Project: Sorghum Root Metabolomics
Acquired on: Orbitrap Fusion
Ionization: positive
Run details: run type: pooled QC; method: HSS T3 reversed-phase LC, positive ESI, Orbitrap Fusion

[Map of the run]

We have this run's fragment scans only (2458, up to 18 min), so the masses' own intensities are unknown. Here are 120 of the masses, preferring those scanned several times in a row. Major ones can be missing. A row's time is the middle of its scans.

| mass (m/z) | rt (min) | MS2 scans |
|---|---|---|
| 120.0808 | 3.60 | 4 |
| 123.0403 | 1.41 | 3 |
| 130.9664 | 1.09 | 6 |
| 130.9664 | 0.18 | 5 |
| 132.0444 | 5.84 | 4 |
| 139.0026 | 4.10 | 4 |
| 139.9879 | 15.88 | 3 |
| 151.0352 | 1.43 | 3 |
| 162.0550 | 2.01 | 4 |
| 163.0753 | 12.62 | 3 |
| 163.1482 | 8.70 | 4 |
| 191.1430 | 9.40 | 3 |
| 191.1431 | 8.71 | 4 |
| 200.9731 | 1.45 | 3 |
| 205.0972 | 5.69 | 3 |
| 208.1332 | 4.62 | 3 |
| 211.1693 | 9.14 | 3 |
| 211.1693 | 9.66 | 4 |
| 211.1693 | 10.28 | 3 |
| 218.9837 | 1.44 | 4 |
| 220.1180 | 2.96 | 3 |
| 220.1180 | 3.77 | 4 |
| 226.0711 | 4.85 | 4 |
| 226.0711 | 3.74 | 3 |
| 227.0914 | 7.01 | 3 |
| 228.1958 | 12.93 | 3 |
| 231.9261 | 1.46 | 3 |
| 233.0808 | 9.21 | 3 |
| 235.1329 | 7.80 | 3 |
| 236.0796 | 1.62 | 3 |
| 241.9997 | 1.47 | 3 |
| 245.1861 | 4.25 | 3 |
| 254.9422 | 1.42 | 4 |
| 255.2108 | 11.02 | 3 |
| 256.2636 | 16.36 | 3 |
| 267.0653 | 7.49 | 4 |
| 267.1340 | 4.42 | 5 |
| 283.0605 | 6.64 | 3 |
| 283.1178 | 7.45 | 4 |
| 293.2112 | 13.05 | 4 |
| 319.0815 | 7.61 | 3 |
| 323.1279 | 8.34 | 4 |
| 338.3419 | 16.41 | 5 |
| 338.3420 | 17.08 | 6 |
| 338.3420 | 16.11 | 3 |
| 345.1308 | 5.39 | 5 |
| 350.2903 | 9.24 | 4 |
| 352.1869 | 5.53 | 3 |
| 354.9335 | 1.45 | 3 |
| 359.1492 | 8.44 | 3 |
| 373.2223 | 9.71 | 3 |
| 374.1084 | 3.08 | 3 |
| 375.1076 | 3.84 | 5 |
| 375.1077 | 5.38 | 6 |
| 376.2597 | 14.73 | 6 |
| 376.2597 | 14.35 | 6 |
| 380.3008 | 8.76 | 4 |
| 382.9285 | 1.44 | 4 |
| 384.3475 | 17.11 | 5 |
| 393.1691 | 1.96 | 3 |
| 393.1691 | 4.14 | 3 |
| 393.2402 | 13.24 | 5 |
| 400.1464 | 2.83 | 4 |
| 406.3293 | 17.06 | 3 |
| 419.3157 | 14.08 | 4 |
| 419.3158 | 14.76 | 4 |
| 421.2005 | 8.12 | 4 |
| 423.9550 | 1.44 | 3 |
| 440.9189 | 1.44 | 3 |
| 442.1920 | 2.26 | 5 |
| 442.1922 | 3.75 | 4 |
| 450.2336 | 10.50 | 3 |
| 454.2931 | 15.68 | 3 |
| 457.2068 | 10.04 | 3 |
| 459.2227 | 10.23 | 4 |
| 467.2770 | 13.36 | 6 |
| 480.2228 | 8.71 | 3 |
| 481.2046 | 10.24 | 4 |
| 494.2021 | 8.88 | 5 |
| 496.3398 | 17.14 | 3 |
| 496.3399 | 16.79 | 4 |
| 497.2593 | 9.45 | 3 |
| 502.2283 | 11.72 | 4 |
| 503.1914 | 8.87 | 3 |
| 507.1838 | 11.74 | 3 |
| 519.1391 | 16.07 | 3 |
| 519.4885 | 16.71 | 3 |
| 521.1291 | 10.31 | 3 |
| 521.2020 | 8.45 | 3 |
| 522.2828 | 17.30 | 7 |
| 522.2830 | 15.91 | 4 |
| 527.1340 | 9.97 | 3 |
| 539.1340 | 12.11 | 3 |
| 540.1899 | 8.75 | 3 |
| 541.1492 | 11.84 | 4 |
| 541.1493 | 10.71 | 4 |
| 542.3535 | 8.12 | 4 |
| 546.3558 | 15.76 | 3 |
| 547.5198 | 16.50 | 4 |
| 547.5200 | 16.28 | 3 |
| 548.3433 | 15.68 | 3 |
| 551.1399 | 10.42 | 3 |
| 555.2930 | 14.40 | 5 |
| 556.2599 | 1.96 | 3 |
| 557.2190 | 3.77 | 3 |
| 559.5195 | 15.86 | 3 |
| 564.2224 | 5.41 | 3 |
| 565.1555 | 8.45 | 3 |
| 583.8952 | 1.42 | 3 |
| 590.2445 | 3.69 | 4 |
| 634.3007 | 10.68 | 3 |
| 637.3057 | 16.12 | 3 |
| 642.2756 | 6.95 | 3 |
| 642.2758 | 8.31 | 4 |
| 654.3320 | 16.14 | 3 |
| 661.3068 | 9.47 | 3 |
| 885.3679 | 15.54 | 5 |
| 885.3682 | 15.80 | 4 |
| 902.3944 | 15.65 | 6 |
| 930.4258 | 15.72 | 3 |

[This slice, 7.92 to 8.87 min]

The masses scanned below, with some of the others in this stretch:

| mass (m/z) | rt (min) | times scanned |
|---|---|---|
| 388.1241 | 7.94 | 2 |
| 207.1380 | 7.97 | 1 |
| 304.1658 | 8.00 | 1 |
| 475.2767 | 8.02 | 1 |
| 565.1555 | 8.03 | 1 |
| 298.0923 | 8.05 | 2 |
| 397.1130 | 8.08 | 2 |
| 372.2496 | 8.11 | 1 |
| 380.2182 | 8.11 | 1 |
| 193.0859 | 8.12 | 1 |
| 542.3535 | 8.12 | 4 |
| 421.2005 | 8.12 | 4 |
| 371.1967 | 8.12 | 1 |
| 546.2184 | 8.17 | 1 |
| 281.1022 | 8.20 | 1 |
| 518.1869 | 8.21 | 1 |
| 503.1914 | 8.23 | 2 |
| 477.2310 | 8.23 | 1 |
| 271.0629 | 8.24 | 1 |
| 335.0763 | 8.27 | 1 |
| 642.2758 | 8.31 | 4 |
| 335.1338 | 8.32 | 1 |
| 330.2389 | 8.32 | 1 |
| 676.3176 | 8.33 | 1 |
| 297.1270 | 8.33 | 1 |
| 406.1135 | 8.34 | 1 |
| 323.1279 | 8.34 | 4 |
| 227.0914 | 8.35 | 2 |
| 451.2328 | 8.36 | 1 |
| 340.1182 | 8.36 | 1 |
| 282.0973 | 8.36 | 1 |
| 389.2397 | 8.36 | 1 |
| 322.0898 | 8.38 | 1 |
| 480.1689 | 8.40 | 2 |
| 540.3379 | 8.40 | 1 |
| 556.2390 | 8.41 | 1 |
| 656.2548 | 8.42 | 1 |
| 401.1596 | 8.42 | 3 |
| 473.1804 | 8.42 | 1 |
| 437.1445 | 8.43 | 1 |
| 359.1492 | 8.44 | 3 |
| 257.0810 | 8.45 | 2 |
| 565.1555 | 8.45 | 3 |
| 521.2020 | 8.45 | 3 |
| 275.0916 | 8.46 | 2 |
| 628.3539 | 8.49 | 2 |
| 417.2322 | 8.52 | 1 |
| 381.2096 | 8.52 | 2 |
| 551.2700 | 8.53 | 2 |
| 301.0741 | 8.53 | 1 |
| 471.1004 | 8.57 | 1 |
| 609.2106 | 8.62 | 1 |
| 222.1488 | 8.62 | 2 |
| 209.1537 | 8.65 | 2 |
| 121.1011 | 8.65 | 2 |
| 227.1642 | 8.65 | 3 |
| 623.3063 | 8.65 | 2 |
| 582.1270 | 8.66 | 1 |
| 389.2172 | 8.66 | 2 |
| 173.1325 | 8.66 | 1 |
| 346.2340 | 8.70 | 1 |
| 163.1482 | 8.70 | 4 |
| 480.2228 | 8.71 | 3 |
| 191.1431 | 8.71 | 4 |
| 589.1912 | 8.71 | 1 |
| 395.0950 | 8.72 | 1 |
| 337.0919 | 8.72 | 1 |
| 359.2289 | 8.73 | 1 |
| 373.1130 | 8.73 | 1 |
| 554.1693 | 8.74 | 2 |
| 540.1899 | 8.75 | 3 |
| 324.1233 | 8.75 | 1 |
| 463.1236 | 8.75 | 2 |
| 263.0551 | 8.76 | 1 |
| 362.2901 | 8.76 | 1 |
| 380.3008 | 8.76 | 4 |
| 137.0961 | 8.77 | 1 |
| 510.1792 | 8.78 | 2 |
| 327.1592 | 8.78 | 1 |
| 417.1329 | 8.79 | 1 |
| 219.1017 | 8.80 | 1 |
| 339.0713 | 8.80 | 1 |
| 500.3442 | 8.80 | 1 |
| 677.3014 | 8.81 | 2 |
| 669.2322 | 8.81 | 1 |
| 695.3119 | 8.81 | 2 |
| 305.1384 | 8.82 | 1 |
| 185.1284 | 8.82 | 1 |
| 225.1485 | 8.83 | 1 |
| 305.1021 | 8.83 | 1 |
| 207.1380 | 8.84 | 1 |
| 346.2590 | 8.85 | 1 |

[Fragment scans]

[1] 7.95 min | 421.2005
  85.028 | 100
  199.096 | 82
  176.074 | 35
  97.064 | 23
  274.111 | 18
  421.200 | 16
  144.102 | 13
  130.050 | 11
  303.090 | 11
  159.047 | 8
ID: C18H33N2O7S+; most likely C18H32N2O7S as [M+H]+. No structure assigned. Class: Carboxylic acids and derivatives.
Chance of each structure for C18H32N2O7S [M+H]+: CCCC(CC(=O)OC(CC(=O)[O-])C[N+](C)(C)C)SCC(NC(C)=O)C(=O)O (in silico): 0.18; something else: 0.82
Fragment ions: 85.028 = C4H5O2+; 97.064 = C6H9O+; 130.050 = C5H8NO3+; 144.102 = C7H14NO2+; 159.047 = C7H11O2S+; 176.074 = C7H14NO2S+; 199.096 = C10H15O4+; 274.111 = C12H20NO4S+; 421.200 = C18H33N2O7S+ (precursor)

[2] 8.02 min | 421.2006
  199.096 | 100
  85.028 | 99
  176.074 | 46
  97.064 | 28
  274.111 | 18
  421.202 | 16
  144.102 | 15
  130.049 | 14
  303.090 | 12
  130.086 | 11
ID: C18H33N2O7S+; most likely C18H32N2O7S as [M+H]+. No structure assigned. Class: Carboxylic acids and derivatives.
Chance of each structure for C18H32N2O7S [M+H]+: CCCC(CC(=O)OC(CC(=O)[O-])C[N+](C)(C)C)SCC(NC(C)=O)C(=O)O (in silico): 0.18; something else: 0.82
Fragment ions: 85.028 = C4H5O2+; 97.064 = C6H9O+; 130.049 = C5H8NO3+; 130.086 = C6H12NO2+; 144.102 = C7H14NO2+; 176.074 = C7H14NO2S+; 199.096 = C10H15O4+; 421.202 = C18H33N2O7S+ (precursor)

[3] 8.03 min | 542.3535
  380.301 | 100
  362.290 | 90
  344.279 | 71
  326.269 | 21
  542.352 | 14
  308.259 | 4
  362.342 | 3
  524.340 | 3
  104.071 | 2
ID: C25H52NO11+; most likely C25H51NO11 as [M+H]+. No structure assigned.

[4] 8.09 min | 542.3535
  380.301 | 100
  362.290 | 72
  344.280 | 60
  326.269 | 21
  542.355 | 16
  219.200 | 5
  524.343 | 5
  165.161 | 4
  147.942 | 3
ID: Ion formula C25H52NO11+; adduct and structure open.

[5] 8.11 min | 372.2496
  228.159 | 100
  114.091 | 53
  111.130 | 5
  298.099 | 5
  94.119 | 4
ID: Best ion formula, uncertain: C18H34N3O5+.
Fragment ions: 114.091 = C6H12NO+; 228.159 = C12H22NO3+

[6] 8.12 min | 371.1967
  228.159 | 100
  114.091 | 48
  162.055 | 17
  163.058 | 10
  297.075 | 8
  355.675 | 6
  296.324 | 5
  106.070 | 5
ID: Best ion formula, uncertain: C21H27N2O4+.
Fragment ions: 114.091 = C6H12NO+; 162.055 = C9H8NO2+; 228.159 = C12H22NO3+

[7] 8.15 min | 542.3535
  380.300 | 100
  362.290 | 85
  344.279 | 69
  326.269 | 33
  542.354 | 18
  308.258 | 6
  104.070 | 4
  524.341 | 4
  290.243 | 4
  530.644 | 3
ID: C25H52NO11+; most likely C25H51NO11 as [M+H]+. No structure assigned.
Fragment ions: 104.070 = C4H10NO2+; 344.279 = C19H38NO4+; 362.290 = C19H40NO5+; 542.354 = C25H52NO11+ (precursor)

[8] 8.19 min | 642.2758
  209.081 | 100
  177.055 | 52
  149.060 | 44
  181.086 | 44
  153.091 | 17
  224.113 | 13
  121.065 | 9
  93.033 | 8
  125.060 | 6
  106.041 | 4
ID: C30H44NO14+; most likely C30H40O14 as [M+NH4]+. No structure assigned.
Fragment ions: 93.033 = C6H5O+; 121.065 = C8H9O+; 125.060 = C7H9O2+; 149.060 = C9H9O2+; 153.091 = C9H13O2+; 177.055 = C10H9O3+; 181.086 = C10H13O3+; 209.081 = C11H13O4+

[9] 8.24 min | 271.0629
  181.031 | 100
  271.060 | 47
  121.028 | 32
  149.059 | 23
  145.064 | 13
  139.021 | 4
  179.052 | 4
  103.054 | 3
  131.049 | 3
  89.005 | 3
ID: Ranked ion formulas (unconfirmed): C12H15O5S+ 0.57. If right, neutral C12H14O5S, [M+H]+. Assuming C12H15O5S+: peaks explained: 181.031 C9H9O2S+, 149.059 C9H9O2+, 145.064 C10H9O+, 121.028 C7H5O2+. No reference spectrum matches.

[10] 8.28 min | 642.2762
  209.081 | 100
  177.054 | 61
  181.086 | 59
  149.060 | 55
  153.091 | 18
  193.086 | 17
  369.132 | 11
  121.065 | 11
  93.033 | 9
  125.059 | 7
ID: C30H44NO14+; most likely C30H40O14 as [M+NH4]+. No structure assigned.
Fragment ions: 93.033 = C6H5O+; 121.065 = C8H9O+; 125.059 = C7H9O2+; 149.060 = C9H9O2+; 153.091 = C9H13O2+; 177.054 = C10H9O3+; 181.086 = C10H13O3+; 193.086 = C11H13O3+; 209.081 = C11H13O4+

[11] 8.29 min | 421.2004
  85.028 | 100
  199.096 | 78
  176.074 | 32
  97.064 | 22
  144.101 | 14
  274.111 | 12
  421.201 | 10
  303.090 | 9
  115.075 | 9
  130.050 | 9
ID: C18H33N2O7S+; most likely C18H32N2O7S as [M+H]+. No structure assigned. Class: Carboxylic acids and derivatives.
Chance of each structure for C18H32N2O7S [M+H]+: CCCC(CC(=O)OC(CC(=O)[O-])C[N+](C)(C)C)SCC(NC(C)=O)C(=O)O (in silico): 0.18; something else: 0.82
Fragment ions: 85.028 = C4H5O2+; 97.064 = C6H9O+; 115.075 = C6H11O2+; 130.050 = C5H8NO3+; 144.101 = C7H14NO2+; 176.074 = C7H14NO2S+; 199.096 = C10H15O4+; 421.201 = C18H33N2O7S+ (precursor)

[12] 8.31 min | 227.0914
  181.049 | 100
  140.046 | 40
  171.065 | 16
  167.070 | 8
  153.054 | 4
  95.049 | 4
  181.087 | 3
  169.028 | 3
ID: Tentatively COc1cc(C(=O)CCO)cc(OC)c1O or a related isomer (C11H14O5, [M+H]+). Class: Organooxygen compounds.
Chance of each structure for C11H14O5 [M+H]+: COc1cc(C(=O)CCO)cc(OC)c1O: 0.31; 3-hydroxy-1-(3-hydroxy-4,5-dimethoxyphenyl)propan-1-one, COc1cc(C(=O)CCO)cc(O)c1OC: 0.04; something else: 0.65
Fragment ions: 140.046 = C7H8O3+•; 153.054 = C8H9O3+ loss of C3H6O2; 167.070 = C9H11O3+ loss of C2H4O2; 171.065 = C8H11O4+ loss of C3H4O; 181.049 = C9H9O4+ loss of C2H6O

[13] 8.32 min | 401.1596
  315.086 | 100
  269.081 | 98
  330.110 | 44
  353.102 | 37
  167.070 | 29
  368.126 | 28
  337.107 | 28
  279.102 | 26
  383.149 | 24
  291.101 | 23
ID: C22H25O7+; most likely C22H24O7 as [M+H]+. No structure assigned.

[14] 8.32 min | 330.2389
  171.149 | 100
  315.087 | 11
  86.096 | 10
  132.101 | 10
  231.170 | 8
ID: C16H32N3O4+; most likely C16H31N3O4 as [M+H]+. No structure assigned.
Chance of each structure for C16H31N3O4 [M+H]+: Val-Val-Ile, CCC(C)C(NC(=O)C(NC(=O)C(N)C(C)C)C(C)C)C(=O)O: 0.40; COC(=O)C(NC(=O)C(NC(=O)C(N)C(C)C)C(C)C)C(C)C: 0.04; Val-Val-Leu, CC(C)CC(NC(=O)C(NC(=O)C(N)C(C)C)C(C)C)C(=O)O: 0.04; something else: 0.52
Fragment ions: 86.096 = C5H12N+; 132.101 = C6H14NO2+; 171.149 = C9H19N2O+; 231.170 = C11H23N2O3+ loss of C5H9NO

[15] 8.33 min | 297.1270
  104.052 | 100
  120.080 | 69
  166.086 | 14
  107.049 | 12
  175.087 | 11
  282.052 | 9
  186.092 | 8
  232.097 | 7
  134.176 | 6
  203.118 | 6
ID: Tentatively H-Met-Phe-OH, CSCCC(N)C(=O)NC(Cc1ccccc1)C(=O)O or a related isomer (C14H20N2O3S, [M+H]+). Class: Carboxylic acids and derivatives.
Fragment ions: 104.052 = C4H10NS+; 107.049 = C7H7O+; 120.080 = C8H10N+; 166.086 = C9H12NO2+; 175.087 = C10H11N2O+; 203.118 = C12H15N2O+ loss of C2H6O2S; 232.097 = C13H14NO3+

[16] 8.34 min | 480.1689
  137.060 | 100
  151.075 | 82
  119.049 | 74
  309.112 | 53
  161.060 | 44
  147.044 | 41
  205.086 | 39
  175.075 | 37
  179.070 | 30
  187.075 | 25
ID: Best ion formula, uncertain: C23H30NO8S+.
Fragment ions: 119.049 = C8H7O+; 137.060 = C8H9O2+; 147.044 = C9H7O2+; 151.075 = C9H11O2+; 161.060 = C10H9O2+; 175.075 = C11H11O2+; 179.070 = C10H11O3+; 187.075 = C12H11O2+; 205.086 = C12H13O3+; 309.112 = C19H17O4+

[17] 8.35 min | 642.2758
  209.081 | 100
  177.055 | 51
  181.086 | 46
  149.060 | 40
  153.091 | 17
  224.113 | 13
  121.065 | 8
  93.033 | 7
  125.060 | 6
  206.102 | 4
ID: C30H44NO14+; most likely C30H40O14 as [M+NH4]+. No structure assigned.
Fragment ions: 93.033 = C6H5O+; 121.065 = C8H9O+; 125.060 = C7H9O2+; 149.060 = C9H9O2+; 153.091 = C9H13O2+; 177.055 = C10H9O3+; 181.086 = C10H13O3+; 209.081 = C11H13O4+; 224.113 = C8H18NO6+

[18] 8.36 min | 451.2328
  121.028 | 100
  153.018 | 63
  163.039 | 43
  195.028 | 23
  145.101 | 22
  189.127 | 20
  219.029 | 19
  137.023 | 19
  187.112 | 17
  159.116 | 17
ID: Small ions: 159.116 C12H15+, 145.101 C11H13+. No confident formula. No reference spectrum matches.

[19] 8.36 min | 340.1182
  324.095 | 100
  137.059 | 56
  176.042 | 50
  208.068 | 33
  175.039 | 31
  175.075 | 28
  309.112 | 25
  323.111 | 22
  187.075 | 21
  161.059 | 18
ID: Ion formula C19H18NO5+; adduct and structure open. This scan alone may not settle the call.

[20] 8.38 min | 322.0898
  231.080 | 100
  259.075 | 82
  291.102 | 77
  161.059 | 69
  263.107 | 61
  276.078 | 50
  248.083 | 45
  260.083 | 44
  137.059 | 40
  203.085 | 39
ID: Reads as metal adduct ion.

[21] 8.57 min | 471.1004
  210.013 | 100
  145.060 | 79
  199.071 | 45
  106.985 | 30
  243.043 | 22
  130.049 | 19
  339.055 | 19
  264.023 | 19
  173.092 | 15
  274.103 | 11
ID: Small ions: 173.092 C7H13N2O3+, 145.060 C5H9N2O3+, 130.049 C5H8NO3+. Ranked ion formulas (unconfirmed): C18H23N4O7S2+ 0.15. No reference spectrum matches.

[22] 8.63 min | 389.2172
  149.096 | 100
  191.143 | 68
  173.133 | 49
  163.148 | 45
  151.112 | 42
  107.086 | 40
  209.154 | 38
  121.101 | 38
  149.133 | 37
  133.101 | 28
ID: C19H33O8+; most likely C19H32O8 as [M+H]+. No structure assigned. Class: Fatty Acyls.
Fragment ions: 107.086 = C8H11+; 121.101 = C9H13+; 133.101 = C10H13+; 149.096 = C10H13O+; 149.133 = C11H17+; 151.112 = C10H15O+; 163.148 = C12H19+; 173.133 = C13H17+; 191.143 = C13H19O+; 209.154 = C13H21O2+

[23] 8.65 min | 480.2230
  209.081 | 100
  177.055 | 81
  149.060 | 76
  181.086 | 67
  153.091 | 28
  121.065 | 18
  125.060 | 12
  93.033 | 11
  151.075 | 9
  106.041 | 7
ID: C24H34NO9+; most likely C24H30O9 as [M+NH4]+. No structure assigned.
Fragment ions: 93.033 = C6H5O+; 121.065 = C8H9O+; 125.060 = C7H9O2+; 149.060 = C9H9O2+; 151.075 = C9H11O2+; 153.091 = C9H13O2+; 177.055 = C10H9O3+; 181.086 = C10H13O3+; 209.081 = C11H13O4+

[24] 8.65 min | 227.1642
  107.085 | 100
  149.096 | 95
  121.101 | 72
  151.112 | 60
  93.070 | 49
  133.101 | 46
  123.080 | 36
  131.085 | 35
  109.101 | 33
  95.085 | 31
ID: C13H23O3+; most likely C13H22O3 as [M+H]+. No structure assigned.
Fragment ions: 93.070 = C7H9+; 95.085 = C7H11+; 107.085 = C8H11+; 109.101 = C8H13+; 121.101 = C9H13+; 123.080 = C8H11O+; 131.085 = C10H11+; 133.101 = C10H13+; 149.096 = C10H13O+; 151.112 = C10H15O+ loss of C3H8O2

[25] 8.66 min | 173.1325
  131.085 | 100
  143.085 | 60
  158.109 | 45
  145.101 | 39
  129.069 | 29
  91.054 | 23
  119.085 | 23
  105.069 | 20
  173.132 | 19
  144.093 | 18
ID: Ion formula C13H17+; adduct and structure open.
Fragment ions: 91.054 = C7H7+ loss of C6H10; 105.069 = C8H9+ loss of C5H8; 119.085 = C9H11+ loss of C4H6; 129.069 = C10H9+ loss of C3H8; 131.085 = C10H11+ loss of C3H6; 143.085 = C11H11+ loss of C2H6; 144.093 = C11H12+•; 145.101 = C11H13+ loss of C2H4; 158.109 = C12H14+•; 173.132 = C13H17+ (precursor)

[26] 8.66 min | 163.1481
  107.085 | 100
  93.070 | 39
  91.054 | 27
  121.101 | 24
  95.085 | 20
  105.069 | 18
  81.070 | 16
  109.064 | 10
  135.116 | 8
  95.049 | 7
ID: Ion formula C12H19+; adduct and structure open.
Fragment ions: 81.070 = C6H9+ loss of C6H10; 91.054 = C7H7+ loss of C5H12; 93.070 = C7H9+ loss of C5H10; 95.085 = C7H11+ loss of C5H8; 105.069 = C8H9+ loss of C4H10; 107.085 = C8H11+ loss of C4H8; 121.101 = C9H13+ loss of C3H6; 135.116 = C10H15+ loss of C2H4

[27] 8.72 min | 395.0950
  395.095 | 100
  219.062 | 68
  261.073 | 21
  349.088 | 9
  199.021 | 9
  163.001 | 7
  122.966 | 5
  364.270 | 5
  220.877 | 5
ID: O=C(OCC(O)COC1OC(C(=O)O)C(O)C(O)C1O)c1ccccc1 or a close isomer (C16H20O10, [M+Na]+). Class: Organooxygen compounds.
Fragment ions: 199.021 = C6H8NaO6+; 219.062 = C10H12NaO4+; 349.088 = C15H18NaO8+ loss of CH2O2; 395.095 = C16H20NaO10+ (precursor)

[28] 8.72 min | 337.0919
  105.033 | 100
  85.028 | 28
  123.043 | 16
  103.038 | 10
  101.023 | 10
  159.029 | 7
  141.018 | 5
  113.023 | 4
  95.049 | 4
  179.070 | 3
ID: Best ion formula, uncertain: C16H17O8+.
Fragment ions: 85.028 = C4H5O2+; 101.023 = C4H5O3+; 103.038 = C4H7O3+; 105.033 = C7H5O+; 113.023 = C5H5O3+; 123.043 = C7H7O2+; 141.018 = C6H5O4+; 159.029 = C6H7O5+

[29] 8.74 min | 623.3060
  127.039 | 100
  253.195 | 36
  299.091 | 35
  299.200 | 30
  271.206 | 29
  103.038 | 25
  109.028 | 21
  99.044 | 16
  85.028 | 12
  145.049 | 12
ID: Ion formula C32H47O12+; adduct and structure open.
Fragment ions: 85.028 = C4H5O2+; 99.044 = C5H7O2+; 103.038 = C4H7O3+; 109.028 = C6H5O2+; 127.039 = C6H7O3+; 145.049 = C6H9O4+; 253.195 = C19H25+; 299.091 = C17H15O5+; 299.200 = C20H27O2+

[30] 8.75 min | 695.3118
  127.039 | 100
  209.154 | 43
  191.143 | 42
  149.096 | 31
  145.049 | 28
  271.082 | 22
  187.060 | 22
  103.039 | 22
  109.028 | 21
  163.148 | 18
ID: C31H51O17+; most likely C31H50O17 as [M+H]+. No structure assigned. Class: Saccharolipids.
Fragment ions: 103.039 = C4H7O3+; 109.028 = C6H5O2+; 127.039 = C6H7O3+; 145.049 = C6H9O4+; 149.096 = C10H13O+; 163.148 = C12H19+; 187.060 = C8H11O5+; 191.143 = C13H19O+; 209.154 = C13H21O2+

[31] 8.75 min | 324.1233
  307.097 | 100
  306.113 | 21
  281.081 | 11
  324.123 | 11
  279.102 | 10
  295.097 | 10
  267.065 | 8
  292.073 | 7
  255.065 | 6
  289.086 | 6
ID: Ion formula C19H18NO4+; adduct and structure open.

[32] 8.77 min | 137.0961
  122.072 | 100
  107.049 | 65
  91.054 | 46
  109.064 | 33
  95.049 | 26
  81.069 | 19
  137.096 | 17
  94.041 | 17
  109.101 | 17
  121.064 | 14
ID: Ion formula C9H13O+; adduct and structure open.
Fragment ions: 81.069 = C6H9+ loss of C3H4O; 91.054 = C7H7+ loss of C2H6O; 94.041 = C6H6O+•; 95.049 = C6H7O+ loss of C3H6; 107.049 = C7H7O+ loss of C2H6; 109.064 = C7H9O+ loss of C2H4; 109.101 = C8H13+ loss of CO; 121.064 = C8H9O+ loss of CH4; 122.072 = C8H10O+•; 137.096 = C9H13O+ (precursor)

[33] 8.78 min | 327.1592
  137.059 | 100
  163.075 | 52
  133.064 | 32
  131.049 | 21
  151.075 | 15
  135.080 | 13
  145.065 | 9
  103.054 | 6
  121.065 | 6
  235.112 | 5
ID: Ion formula C20H23O4+; adduct and structure open.
Fragment ions: 103.054 = C8H7+; 121.065 = C8H9O+; 131.049 = C9H7O+; 133.064 = C9H9O+; 135.080 = C9H11O+; 137.059 = C8H9O2+; 145.065 = C10H9O+; 151.075 = C9H11O2+; 163.075 = C10H11O2+

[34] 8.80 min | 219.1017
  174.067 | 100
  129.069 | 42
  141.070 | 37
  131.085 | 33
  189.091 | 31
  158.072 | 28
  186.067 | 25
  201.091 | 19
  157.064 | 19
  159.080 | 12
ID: Ion formula C13H15O3+; adduct and structure open. Possibly formed in the source.
Fragment ions: 129.069 = C10H9+ loss of C3H6O3; 131.085 = C10H11+ loss of C3H4O3; 141.070 = C11H9+ loss of C2H6O3; 157.064 = C11H9O+ loss of C2H6O2; 158.072 = C11H10O+•; 159.080 = C11H11O+ loss of C2H4O2; 174.067 = C11H10O2+•; 186.067 = C12H10O2+•; 189.091 = C12H13O2+ loss of CH2O; 201.091 = C13H13O2+ loss of H2O

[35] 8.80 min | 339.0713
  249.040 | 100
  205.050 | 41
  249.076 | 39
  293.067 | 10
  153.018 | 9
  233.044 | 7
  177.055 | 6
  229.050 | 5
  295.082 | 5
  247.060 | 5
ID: C15H15O9+; most likely C15H14O9 as [M+H]+. No structure assigned.

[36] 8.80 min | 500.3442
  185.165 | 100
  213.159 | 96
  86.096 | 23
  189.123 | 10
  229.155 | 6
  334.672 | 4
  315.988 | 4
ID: C24H46N5O6+; most likely C24H45N5O6 as [M+H]+. No structure assigned.
Chance of each structure for C24H45N5O6 [M+H]+: CC(C)CC(N)C(=O)NC(C(=O)NC(C(=O)NC(CC(C)C)C(=O)NCC(=O)O)C(C)C)C(C)C (in silico): 0.06; CCC(C)C(NC(=O)C(N)C(C)C)C(=O)NC(C(=O)NC(C(=O)NCC(=O)O)C(C)CC)C(C)C: 0.04; something else: 0.90
Fragment ions: 86.096 = C5H12N+; 185.165 = C10H21N2O+; 189.123 = C8H17N2O3+; 213.159 = C11H21N2O2+; 229.155 = C11H21N2O3+

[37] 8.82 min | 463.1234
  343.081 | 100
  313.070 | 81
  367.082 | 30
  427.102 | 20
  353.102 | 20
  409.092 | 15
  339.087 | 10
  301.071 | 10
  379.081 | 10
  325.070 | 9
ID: Neutral formula C22H22O11 ([M+H]+); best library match Isoscoparin, SMILES COc1cc(-c2cc(=O)c3c(O)c(C4OC(CO)C(O)C(O)C4O)c(O)cc3o2)ccc1O. The isomer Swertiajaponin (COc1cc2oc(-c3ccc(O)c(O)c3)cc(=O)c2c(O)c1C1OC(CO)C(O)C(O)C1O) fits about as well.
Fragment ions: 313.070 = C17H13O6+; 325.070 = C18H13O6+; 353.102 = C20H17O6+

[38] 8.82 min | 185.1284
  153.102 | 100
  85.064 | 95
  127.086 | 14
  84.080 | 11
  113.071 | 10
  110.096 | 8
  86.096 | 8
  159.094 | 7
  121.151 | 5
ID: C9H17N2O2+; most likely C9H16N2O2 as [M+H]+. No structure assigned.
Chance of each structure for C9H16N2O2 [M+H]+: 1-(3-methoxycyclobutyl)-1,3-diazinan-2-one, COC1CC(N2CCCNC2=O)C1: 0.39; something else: 0.61
Fragment ions: 84.080 = C5H10N+; 85.064 = C5H9O+; 86.096 = C5H12N+ loss of C4H5NO2; 110.096 = C7H12N+ loss of C2H5NO2; 113.071 = C5H9N2O+ loss of C4H8O; 127.086 = C6H11N2O+ loss of C3H6O; 153.102 = C8H13N2O+ loss of CH4O

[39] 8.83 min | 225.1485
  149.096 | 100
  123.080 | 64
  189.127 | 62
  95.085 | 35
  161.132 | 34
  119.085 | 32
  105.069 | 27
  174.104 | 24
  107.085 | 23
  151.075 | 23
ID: C13H21O3+; most likely C13H20O3 as [M+H]+. No structure assigned.
Fragment ions: 95.085 = C7H11+; 105.069 = C8H9+; 107.085 = C8H11+; 119.085 = C9H11+; 123.080 = C8H11O+; 149.096 = C10H13O+ loss of C3H8O2; 151.075 = C9H11O2+ loss of C4H10O; 161.132 = C12H17+ loss of CH2O2 + H2O; 174.104 = C12H14O+•; 189.127 = C13H17O+ loss of 2 H2O

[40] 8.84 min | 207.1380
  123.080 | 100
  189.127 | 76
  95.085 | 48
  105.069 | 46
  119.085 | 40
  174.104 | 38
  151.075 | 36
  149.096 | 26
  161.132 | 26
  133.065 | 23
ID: Elutes with scan 39, and the two masses fit one molecule, C13H20O3, as [M+H]+ there and [M+H-H2O]+ here. That would make the ion C13H19O2+.
Fragment ions: 95.085 = C7H11+; 105.069 = C8H9+; 119.085 = C9H11+ loss of C4H8O2; 123.080 = C8H11O+ loss of C5H8O; 133.065 = C9H9O+ loss of C4H10O; 149.096 = C10H13O+ loss of C3H6O; 151.075 = C9H11O2+ loss of C4H8; 161.132 = C12H17+ loss of CH2O2; 174.104 = C12H14O+•; 189.127 = C13H17O+ loss of H2O

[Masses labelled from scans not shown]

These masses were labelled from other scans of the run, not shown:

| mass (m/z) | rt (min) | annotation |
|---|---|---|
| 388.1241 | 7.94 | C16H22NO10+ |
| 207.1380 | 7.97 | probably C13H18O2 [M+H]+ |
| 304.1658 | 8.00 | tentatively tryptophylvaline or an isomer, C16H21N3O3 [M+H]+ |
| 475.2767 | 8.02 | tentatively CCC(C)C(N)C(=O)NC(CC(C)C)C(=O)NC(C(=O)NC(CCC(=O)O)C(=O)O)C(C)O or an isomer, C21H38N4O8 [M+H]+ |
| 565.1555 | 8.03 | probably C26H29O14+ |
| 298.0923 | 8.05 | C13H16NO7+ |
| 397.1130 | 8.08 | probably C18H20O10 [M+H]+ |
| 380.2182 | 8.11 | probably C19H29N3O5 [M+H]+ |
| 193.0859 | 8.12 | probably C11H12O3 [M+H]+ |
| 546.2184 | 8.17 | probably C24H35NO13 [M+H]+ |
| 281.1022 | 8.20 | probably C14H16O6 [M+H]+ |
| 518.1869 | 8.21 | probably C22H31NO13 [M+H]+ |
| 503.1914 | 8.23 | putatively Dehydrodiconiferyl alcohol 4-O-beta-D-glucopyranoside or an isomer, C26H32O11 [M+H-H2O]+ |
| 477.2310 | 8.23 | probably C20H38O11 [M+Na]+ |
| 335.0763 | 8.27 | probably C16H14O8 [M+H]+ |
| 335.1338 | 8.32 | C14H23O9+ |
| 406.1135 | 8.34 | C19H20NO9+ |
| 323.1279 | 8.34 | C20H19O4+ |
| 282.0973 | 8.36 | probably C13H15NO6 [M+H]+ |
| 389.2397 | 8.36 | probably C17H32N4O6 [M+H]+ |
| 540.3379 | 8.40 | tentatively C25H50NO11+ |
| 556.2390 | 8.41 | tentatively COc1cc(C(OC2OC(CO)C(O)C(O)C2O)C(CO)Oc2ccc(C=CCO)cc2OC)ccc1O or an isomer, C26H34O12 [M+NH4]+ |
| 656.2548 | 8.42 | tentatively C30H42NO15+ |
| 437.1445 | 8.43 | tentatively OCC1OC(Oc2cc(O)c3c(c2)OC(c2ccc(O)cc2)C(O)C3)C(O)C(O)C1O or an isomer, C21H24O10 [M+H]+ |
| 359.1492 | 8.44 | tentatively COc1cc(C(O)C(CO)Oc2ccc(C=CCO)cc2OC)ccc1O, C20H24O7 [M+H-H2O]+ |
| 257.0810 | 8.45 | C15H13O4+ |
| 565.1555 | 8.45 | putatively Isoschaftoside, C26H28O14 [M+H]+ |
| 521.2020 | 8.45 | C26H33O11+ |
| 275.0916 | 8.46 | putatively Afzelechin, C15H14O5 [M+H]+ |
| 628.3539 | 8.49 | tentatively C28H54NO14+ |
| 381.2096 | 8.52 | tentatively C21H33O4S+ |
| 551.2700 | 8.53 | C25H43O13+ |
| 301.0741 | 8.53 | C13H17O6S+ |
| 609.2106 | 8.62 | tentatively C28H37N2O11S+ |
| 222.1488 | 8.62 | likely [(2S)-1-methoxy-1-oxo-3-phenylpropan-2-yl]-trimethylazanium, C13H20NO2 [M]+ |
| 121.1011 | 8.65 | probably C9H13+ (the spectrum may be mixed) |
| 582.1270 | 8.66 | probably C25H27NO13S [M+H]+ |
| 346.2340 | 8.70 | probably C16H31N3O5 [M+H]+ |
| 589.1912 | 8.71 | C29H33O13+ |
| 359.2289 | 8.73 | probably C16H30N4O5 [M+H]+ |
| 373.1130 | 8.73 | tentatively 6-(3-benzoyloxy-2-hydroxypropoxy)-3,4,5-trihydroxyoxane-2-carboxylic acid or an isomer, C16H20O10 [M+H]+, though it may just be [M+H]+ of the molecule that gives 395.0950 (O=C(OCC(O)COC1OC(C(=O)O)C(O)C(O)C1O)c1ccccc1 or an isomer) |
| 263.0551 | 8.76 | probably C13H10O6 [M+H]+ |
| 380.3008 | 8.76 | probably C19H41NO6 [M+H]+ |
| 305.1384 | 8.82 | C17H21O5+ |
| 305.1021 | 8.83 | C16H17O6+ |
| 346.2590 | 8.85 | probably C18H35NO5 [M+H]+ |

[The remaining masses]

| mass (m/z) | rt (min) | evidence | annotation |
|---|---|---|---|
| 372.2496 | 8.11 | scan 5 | tentatively C18H34N3O5+ |
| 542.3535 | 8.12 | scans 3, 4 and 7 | probably C25H51NO11 [M+H]+ |
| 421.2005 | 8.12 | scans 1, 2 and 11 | probably C18H32N2O7S [M+H]+ |
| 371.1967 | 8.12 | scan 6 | tentatively C21H27N2O4+ |
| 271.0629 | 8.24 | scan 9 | unknown |
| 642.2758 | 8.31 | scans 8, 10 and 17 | probably C30H40O14 [M+NH4]+ |
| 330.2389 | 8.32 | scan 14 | probably C16H31N3O4 [M+H]+ |
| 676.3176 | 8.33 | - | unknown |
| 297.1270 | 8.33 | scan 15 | tentatively H-Met-Phe-OH or an isomer, C14H20N2O3S [M+H]+ |
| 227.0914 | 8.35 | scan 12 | tentatively COc1cc(C(=O)CCO)cc(OC)c1O or an isomer, C11H14O5 [M+H]+ |
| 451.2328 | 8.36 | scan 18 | unknown |
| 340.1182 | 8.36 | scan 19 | probably C19H18NO5+ |
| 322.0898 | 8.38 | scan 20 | probably a metal adduct ion |
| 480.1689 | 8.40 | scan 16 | tentatively C23H30NO8S+ |
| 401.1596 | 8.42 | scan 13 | probably C22H24O7 [M+H]+ |
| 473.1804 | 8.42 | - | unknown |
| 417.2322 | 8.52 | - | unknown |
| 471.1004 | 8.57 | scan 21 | unknown |
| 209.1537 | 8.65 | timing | probably [M+H-H2O]+ of the molecule that gives 227.1642 (C13H22O3) |
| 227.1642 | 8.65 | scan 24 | probably C13H22O3 [M+H]+ |
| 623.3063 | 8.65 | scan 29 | C32H47O12+ |
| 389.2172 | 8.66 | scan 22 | probably C19H32O8 [M+H]+ |
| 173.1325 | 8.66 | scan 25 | C13H17+ |
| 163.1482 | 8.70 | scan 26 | C12H19+ |
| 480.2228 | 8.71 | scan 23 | probably C24H30O9 [M+NH4]+ |
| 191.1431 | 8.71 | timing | probably [M+H-2H2O]+ of the molecule that gives 227.1642 (C13H22O3) |
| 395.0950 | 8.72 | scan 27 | O=C(OCC(O)COC1OC(C(=O)O)C(O)C(O)C1O)c1ccccc1 or an isomer, C16H20O10 [M+Na]+ |
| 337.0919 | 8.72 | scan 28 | tentatively C16H17O8+ |
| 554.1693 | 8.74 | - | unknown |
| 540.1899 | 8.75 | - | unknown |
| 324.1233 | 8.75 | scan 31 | probably C19H18NO4+ |
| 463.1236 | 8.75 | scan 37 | putatively Isoscoparin or an isomer, C22H22O11 [M+H]+ |
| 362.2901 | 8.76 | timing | probably [M+H-H2O]+ of the molecule that gives 380.3008 (C19H41NO6) |
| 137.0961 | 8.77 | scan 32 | C9H13O+ |
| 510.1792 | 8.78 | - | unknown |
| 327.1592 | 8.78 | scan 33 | C20H23O4+ |
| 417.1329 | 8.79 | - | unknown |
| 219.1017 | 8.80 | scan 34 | C13H15O3+ |
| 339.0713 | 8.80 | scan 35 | probably C15H14O9 [M+H]+ |
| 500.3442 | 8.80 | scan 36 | probably C24H45N5O6 [M+H]+ |
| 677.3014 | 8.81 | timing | probably [M+H-H2O]+ of the molecule that gives 695.3119 (C31H50O17) |
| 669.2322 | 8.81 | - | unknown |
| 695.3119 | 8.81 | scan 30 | probably C31H50O17 [M+H]+ |
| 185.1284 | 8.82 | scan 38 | probably C9H16N2O2 [M+H]+ |
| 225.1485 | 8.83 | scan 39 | probably C13H20O3 [M+H]+ |
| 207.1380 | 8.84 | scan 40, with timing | probably [M+H-H2O]+ of the molecule that gives 225.1485 (C13H20O3) |

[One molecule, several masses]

- At 8.65 min, 3 masses probably come from one molecule, C13H22O3: 227.1642 [M+H]+, 209.1537 [M+H-H2O]+ and 191.1431 [M+H-2H2O]+.
- At 8.76 min, 2 masses probably come from one molecule, C19H41NO6: 380.3008 [M+H]+ and 362.2901 [M+H-H2O]+.
- At 8.81 min, 2 masses probably come from one molecule, C31H50O17: 695.3119 [M+H]+ and 677.3014 [M+H-H2O]+.
- At 8.83 min, 2 masses probably come from one molecule, C13H20O3: 225.1485 [M+H]+ and 207.1380 [M+H-H2O]+.